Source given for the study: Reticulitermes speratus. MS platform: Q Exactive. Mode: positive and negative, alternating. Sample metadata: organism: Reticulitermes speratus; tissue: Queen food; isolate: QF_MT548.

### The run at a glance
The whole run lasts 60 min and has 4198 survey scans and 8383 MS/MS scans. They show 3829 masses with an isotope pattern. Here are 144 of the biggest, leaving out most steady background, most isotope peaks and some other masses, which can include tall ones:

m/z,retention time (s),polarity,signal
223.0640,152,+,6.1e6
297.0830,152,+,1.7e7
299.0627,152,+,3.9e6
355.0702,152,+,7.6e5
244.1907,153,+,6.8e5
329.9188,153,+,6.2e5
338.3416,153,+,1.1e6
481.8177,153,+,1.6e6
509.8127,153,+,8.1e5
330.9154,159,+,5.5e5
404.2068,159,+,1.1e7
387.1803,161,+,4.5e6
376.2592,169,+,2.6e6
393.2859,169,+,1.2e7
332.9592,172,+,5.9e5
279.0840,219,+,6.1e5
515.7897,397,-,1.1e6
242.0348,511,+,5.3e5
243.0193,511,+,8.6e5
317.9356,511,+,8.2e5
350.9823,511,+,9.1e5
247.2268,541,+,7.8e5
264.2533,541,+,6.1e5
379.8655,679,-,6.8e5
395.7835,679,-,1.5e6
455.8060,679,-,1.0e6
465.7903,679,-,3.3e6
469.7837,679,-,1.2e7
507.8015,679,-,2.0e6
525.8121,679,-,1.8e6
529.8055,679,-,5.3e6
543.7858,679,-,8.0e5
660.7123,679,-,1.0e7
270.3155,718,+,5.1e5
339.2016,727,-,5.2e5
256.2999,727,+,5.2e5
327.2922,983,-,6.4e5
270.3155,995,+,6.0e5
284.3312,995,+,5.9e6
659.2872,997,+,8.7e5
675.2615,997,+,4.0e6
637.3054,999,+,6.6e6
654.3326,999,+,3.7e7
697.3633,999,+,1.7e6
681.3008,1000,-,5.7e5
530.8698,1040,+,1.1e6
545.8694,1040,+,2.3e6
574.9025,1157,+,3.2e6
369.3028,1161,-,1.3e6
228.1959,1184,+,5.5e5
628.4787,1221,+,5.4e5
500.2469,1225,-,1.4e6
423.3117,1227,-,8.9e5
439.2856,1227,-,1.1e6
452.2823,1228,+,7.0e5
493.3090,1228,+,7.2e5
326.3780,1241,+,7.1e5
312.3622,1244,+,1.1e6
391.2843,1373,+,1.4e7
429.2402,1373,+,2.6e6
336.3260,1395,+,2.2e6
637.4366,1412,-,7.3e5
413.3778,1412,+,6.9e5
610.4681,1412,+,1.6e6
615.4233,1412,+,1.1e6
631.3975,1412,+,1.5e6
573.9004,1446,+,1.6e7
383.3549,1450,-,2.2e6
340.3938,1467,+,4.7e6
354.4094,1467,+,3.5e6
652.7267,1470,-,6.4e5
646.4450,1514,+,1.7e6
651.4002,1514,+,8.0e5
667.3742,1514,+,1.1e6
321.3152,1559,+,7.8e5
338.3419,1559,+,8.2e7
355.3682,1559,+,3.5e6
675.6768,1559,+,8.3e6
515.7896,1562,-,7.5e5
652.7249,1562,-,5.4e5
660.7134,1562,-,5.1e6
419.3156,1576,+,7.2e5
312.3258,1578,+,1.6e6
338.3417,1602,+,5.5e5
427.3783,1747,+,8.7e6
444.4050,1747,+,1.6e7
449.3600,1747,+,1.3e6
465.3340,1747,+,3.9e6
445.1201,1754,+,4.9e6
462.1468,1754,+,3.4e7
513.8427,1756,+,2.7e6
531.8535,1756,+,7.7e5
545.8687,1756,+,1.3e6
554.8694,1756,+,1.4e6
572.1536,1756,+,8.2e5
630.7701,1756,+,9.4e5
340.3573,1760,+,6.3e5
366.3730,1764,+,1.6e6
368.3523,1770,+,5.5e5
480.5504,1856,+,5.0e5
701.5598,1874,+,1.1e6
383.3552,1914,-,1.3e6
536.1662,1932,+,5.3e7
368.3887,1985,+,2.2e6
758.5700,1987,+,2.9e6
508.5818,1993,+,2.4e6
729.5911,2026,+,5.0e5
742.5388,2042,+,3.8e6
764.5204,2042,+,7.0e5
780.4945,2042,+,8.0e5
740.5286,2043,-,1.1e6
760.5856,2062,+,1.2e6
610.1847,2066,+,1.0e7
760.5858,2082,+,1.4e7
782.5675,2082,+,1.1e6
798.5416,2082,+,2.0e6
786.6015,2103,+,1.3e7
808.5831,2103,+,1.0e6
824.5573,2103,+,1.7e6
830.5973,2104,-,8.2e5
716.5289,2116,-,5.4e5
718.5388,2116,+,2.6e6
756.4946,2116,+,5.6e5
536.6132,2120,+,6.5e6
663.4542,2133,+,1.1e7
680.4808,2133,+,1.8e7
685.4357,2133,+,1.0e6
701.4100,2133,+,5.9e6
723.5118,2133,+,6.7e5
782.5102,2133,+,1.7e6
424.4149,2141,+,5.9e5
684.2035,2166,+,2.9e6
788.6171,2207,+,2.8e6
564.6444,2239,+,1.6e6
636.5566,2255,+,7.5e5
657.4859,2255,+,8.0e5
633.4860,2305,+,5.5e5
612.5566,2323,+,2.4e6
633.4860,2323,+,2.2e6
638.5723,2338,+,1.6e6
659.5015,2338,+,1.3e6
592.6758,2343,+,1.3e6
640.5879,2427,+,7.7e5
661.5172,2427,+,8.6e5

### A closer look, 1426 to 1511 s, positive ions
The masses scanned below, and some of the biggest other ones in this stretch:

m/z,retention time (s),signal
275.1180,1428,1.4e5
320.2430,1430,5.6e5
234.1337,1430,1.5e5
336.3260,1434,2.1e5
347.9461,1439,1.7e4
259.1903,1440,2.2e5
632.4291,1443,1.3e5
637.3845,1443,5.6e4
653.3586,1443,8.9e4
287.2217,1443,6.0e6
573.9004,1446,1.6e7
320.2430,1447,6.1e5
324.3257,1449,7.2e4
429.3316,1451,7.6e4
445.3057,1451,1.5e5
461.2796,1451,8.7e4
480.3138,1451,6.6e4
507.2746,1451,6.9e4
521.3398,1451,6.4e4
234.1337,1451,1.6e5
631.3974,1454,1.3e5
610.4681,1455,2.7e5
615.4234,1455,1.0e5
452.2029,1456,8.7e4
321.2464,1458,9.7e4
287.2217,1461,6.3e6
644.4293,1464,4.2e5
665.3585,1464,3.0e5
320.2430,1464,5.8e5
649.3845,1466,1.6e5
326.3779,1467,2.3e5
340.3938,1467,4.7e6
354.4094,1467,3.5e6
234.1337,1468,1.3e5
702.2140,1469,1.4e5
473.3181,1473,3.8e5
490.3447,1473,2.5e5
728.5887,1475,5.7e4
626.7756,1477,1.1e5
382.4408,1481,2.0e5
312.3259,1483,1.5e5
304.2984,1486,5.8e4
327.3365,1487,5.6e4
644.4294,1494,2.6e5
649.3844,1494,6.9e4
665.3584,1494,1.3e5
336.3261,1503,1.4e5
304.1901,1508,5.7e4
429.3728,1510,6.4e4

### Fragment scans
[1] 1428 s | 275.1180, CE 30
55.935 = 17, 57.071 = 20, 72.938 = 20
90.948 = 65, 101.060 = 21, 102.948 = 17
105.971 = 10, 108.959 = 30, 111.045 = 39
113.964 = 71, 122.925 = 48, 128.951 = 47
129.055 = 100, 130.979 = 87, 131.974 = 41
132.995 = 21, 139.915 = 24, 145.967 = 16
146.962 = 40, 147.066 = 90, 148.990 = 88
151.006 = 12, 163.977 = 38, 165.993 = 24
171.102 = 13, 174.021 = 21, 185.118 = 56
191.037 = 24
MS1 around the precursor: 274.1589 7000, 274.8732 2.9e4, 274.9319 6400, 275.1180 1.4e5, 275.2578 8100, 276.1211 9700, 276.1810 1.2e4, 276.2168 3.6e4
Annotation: Reads as iron adduct ion (FeC11H25NO3+). Confidence 0.91.

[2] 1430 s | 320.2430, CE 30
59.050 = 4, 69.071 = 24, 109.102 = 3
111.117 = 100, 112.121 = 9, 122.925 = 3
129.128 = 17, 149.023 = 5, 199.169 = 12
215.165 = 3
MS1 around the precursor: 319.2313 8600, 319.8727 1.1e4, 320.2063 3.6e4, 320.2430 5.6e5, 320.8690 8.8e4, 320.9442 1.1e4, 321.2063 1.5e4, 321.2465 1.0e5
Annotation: Fragment formulas: 199.169 C12H23O2+, 129.128 C8H17O+, 111.117 C8H15+, 69.071 C5H9+. Likely formula C16H30O5 ([M+NH4]+, ion C16H34NO5+). Confidence 0.95.

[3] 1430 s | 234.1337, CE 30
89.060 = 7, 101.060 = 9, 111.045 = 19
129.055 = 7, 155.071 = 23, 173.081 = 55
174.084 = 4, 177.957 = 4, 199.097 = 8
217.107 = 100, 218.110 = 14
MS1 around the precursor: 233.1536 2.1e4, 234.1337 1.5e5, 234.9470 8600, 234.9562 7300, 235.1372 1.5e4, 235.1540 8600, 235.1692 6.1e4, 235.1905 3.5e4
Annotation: Assigned product ions: 217.107 C10H17O5+, 199.097 C10H15O4+, 173.081 C8H13O4+, 155.071 C8H11O3+, 111.045 C6H7O2+, 101.060 C5H9O2+. Composition C10H20NO5+; not identified further. Confidence 1.00.

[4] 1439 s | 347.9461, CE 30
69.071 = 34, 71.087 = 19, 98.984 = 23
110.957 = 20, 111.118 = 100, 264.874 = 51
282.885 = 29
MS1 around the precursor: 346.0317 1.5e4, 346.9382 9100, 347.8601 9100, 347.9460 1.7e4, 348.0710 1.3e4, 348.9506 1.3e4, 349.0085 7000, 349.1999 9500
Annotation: Likely inorganic or metal-containing ion. Confidence 0.80. The spectrum may be mixed.

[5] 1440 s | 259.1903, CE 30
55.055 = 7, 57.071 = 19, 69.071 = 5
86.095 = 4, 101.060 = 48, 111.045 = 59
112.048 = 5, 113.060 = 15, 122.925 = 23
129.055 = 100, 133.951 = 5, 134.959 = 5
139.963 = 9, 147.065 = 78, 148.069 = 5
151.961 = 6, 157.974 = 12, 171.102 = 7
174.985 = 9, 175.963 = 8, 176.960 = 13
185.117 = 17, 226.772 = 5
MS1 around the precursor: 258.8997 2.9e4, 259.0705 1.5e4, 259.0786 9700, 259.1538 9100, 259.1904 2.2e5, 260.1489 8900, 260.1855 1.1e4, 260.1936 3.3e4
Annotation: Fragment formulas: 147.065 C6H11O4+, 129.055 C6H9O3+. Likely formula C14H26O4 ([M+H]+, ion C14H27O4+). Confidence 0.99.
Ranked candidates for C14H26O4 [M+H]+: Diisobutyl adipate, CC(C)COC(=O)CCCCC(=O)OCC(C)C 0.49; dibutyladipate, CCCCOC(=O)CCCCC(=O)OCCCC 0.13; something else 0.38

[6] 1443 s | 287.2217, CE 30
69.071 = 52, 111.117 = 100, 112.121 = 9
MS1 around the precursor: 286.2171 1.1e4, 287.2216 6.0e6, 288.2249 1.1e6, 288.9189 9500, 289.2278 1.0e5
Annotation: Fragment formulas: 111.117 C8H15+, 69.071 C5H9+. C16H30O4, seen as [M+H]+. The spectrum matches 2,2,4-Trimethyl-1,3-pentadienol diisobutyrate, CC(C)C(=O)OCC(C)(C)C(OC(=O)C(C)C)C(C)C (MSI level 2). No standard was run, so an isomer is possible.

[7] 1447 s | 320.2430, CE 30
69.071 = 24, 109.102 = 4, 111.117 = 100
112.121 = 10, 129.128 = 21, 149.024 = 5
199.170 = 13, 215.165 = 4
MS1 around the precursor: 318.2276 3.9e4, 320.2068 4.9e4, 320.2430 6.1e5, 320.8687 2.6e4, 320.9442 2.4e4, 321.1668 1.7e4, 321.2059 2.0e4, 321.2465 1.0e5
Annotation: Fragments: 199.170 C12H23O2+, 129.128 C8H17O+, 111.117 C8H15+, 69.071 C5H9+. Likely formula C16H30O5 ([M+NH4]+, ion C16H34NO5+). Confidence 0.96.

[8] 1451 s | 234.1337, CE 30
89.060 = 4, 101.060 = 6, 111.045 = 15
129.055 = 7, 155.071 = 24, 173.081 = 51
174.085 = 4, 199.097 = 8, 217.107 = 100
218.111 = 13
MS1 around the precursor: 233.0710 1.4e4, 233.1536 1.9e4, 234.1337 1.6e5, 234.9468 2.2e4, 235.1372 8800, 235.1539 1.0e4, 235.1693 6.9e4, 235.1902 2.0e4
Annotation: Assigned product ions: 217.107 C10H17O5+, 173.081 C8H13O4+, 155.071 C8H11O3+. Composition C10H20NO5+; not identified further. Confidence 1.00.

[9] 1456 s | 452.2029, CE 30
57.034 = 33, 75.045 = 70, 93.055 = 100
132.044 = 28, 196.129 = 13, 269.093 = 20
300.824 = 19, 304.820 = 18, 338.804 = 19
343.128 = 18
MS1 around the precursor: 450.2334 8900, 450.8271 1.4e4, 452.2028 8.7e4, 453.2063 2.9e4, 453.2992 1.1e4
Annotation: Fragments: 93.055 C3H9O3+, 75.045 C3H7O2+. Likely formula C21H26N2O8 ([M+NH4]+, ion C21H30N3O8+). Confidence 0.91. Likely class: Benzene and substituted derivatives.
Ranked candidates for C21H26N2O8 [M+NH4]+: O=C(Nc1ccc(Cc2ccc(NC(=O)OCC(O)CO)cc2)cc1)OCC(O)CO (in silico) 0.21; O=C(Nc1ccc(Cc2ccc(NC(=O)OC(CO)CO)cc2)cc1)OC(CO)CO 0.06; something else 0.73

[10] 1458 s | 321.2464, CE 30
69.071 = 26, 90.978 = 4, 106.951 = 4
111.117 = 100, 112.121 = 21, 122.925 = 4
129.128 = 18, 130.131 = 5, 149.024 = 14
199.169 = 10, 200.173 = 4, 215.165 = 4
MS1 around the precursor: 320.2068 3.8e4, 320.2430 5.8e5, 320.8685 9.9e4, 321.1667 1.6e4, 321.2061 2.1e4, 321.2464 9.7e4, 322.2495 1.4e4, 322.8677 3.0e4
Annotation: Likely formula C16H30O5 ([M+NH4]+, ion C16H34NO5+). What was isolated is the M+1 isotope of that ion. Confidence 0.87. The spectrum may be mixed.

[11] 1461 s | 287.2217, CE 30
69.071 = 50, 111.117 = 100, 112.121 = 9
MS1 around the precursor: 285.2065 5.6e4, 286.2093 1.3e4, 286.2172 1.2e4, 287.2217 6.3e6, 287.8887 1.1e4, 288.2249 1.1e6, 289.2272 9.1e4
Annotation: Assigned product ions: 111.117 C8H15+, 69.071 C5H9+. 2,2,4-Trimethyl-1,3-pentadienol diisobutyrate, CC(C)C(=O)OCC(C)(C)C(OC(=O)C(C)C)C(C)C; C16H30O4, [M+H]+. No standard was run. Confidence 0.93. Likely class: Carboxylic acids and derivatives.
Ranked candidates for C16H30O4 [M+H]+: 2,2,4-Trimethyl-1,3-pentadienol diisobutyrate, CC(C)C(=O)OCC(C)(C)C(OC(=O)C(C)C)C(C)C 0.93; something else 0.07

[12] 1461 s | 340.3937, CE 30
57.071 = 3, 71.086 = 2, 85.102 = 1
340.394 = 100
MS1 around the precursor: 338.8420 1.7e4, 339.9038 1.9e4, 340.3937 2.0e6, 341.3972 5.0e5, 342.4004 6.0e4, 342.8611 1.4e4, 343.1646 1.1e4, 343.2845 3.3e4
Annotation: Assigned product ions: 85.102 C6H13+, 71.086 C5H11+, 57.071 C4H9+. Composition C23H50N+; not identified further. Confidence 0.95. Likely class: Organonitrogen compounds.

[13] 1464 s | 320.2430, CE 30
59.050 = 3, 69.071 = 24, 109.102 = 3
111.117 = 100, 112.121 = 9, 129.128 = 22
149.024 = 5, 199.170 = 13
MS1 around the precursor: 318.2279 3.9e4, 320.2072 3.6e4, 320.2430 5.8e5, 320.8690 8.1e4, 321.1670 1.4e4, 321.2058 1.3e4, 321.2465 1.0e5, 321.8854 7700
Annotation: Peaks explained: 129.128 C8H17O+, 111.117 C8H15+, 69.071 C5H9+. Likely formula C16H30O5 ([M+NH4]+, ion C16H34NO5+). Confidence 0.96.

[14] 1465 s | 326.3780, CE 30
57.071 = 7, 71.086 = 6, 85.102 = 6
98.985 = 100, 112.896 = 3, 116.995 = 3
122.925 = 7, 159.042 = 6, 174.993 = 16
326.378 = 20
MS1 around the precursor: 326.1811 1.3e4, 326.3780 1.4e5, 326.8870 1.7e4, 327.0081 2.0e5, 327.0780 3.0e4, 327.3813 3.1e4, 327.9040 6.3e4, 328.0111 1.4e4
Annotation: Tentative composition C22H48N+. This spectrum alone may not be enough to confirm it. Much of the strong signal is not assigned to this ion. The spectrum may be mixed.

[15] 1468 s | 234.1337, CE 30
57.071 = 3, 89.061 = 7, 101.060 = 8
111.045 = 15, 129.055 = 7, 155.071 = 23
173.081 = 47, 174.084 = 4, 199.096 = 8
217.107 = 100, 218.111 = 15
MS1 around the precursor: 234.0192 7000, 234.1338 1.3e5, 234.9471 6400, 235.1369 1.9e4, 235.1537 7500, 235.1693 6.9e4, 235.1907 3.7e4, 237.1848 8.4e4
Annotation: Assigned product ions: 217.107 C10H17O5+, 199.096 C10H15O4+, 173.081 C8H13O4+, 155.071 C8H11O3+, 111.045 C6H7O2+, 101.060 C5H9O2+. Composition C10H20NO5+; not identified further. Confidence 1.00.

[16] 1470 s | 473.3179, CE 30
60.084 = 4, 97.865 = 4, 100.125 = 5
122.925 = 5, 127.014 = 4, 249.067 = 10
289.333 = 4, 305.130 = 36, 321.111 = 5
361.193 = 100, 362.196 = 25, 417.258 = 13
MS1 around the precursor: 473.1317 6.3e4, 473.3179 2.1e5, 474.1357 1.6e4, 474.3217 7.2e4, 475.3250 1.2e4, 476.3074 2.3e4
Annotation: Precursor loses C4H8 to 417.258. Assigned ions: 417.258 C25H38O3P+, 361.193 C21H30O3P+, 305.130 C17H22O3P+. Likely formula C29H45O3P ([M+H]+, ion C29H46O3P+). Confidence 0.75.

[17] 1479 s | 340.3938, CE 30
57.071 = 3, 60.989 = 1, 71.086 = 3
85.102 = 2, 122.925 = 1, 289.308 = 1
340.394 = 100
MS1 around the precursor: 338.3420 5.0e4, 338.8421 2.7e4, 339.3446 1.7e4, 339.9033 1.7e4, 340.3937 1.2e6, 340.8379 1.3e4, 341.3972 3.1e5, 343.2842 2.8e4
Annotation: Assigned ions: 71.086 C5H11+, 57.071 C4H9+. Composition C23H50N+; not identified further. Confidence 0.95.

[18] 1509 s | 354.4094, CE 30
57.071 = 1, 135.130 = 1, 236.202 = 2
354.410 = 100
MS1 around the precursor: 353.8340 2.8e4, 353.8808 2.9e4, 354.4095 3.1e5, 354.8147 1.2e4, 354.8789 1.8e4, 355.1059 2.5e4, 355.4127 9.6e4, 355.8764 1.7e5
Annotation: Tentative composition C24H52N+.

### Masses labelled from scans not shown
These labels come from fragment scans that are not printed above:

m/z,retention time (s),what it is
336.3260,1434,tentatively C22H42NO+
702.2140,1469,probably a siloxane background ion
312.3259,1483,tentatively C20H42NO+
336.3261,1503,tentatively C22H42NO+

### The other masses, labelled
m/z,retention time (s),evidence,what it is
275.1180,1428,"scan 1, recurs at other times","probably an iron adduct ion (perhaps background, or a peak's tail)"
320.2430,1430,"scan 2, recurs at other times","probably C16H30O5 [M+NH4]+ (perhaps background, or a peak's tail)"
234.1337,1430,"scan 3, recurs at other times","C10H20NO5+ (perhaps background, or a peak's tail)"
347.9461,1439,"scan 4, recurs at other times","probably an inorganic or metal-containing ion (perhaps background, or a peak's tail)"
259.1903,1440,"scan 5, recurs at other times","probably C14H26O4 [M+H]+ (perhaps background, or a peak's tail)"
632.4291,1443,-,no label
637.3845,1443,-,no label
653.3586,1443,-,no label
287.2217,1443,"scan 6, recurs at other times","putatively 2,2,4-Trimethyl-1,3-pentadienol diisobutyrate, C16H30O4 [M+H]+, usually a lab contaminant (perhaps background, or a peak's tail)"
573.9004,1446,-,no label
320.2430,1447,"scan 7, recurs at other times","probably C16H30O5 [M+NH4]+ (perhaps background, or a peak's tail)"
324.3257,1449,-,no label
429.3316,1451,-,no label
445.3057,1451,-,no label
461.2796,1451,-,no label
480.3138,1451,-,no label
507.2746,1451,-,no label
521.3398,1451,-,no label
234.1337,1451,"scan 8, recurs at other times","C10H20NO5+ (perhaps background, or a peak's tail)"
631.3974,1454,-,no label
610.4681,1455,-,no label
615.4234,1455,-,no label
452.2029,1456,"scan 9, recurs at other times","probably C21H26N2O8 [M+NH4]+ (perhaps background, or a peak's tail)"
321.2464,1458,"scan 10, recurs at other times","perhaps an isotope peak of C16H34NO5+ (perhaps background, or a peak's tail)"
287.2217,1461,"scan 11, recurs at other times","2,2,4-Trimethyl-1,3-pentadienol diisobutyrate, C16H30O4 [M+H]+, usually a lab contaminant (perhaps background, or a peak's tail)"
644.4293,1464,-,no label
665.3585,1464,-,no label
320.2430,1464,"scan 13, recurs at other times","probably C16H30O5 [M+NH4]+ (perhaps background, or a peak's tail)"
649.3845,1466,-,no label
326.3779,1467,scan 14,tentatively C22H48N+ (the spectrum may be mixed)
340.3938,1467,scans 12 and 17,C23H50N+
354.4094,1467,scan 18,tentatively C24H52N+
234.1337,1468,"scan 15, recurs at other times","C10H20NO5+ (perhaps background, or a peak's tail)"
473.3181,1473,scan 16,probably C29H45O3P [M+H]+
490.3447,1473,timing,probably [M+NH4]+ of the molecule that gives 473.3181 (C29H45O3P)
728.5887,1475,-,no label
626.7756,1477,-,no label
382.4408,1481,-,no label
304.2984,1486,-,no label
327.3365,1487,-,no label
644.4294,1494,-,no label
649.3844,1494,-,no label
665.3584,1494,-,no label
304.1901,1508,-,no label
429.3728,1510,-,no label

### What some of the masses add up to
- At 1473 s, 2 masses probably come from one molecule, C29H45O3P: 473.3181 [M+H]+ and 490.3447 [M+NH4]+.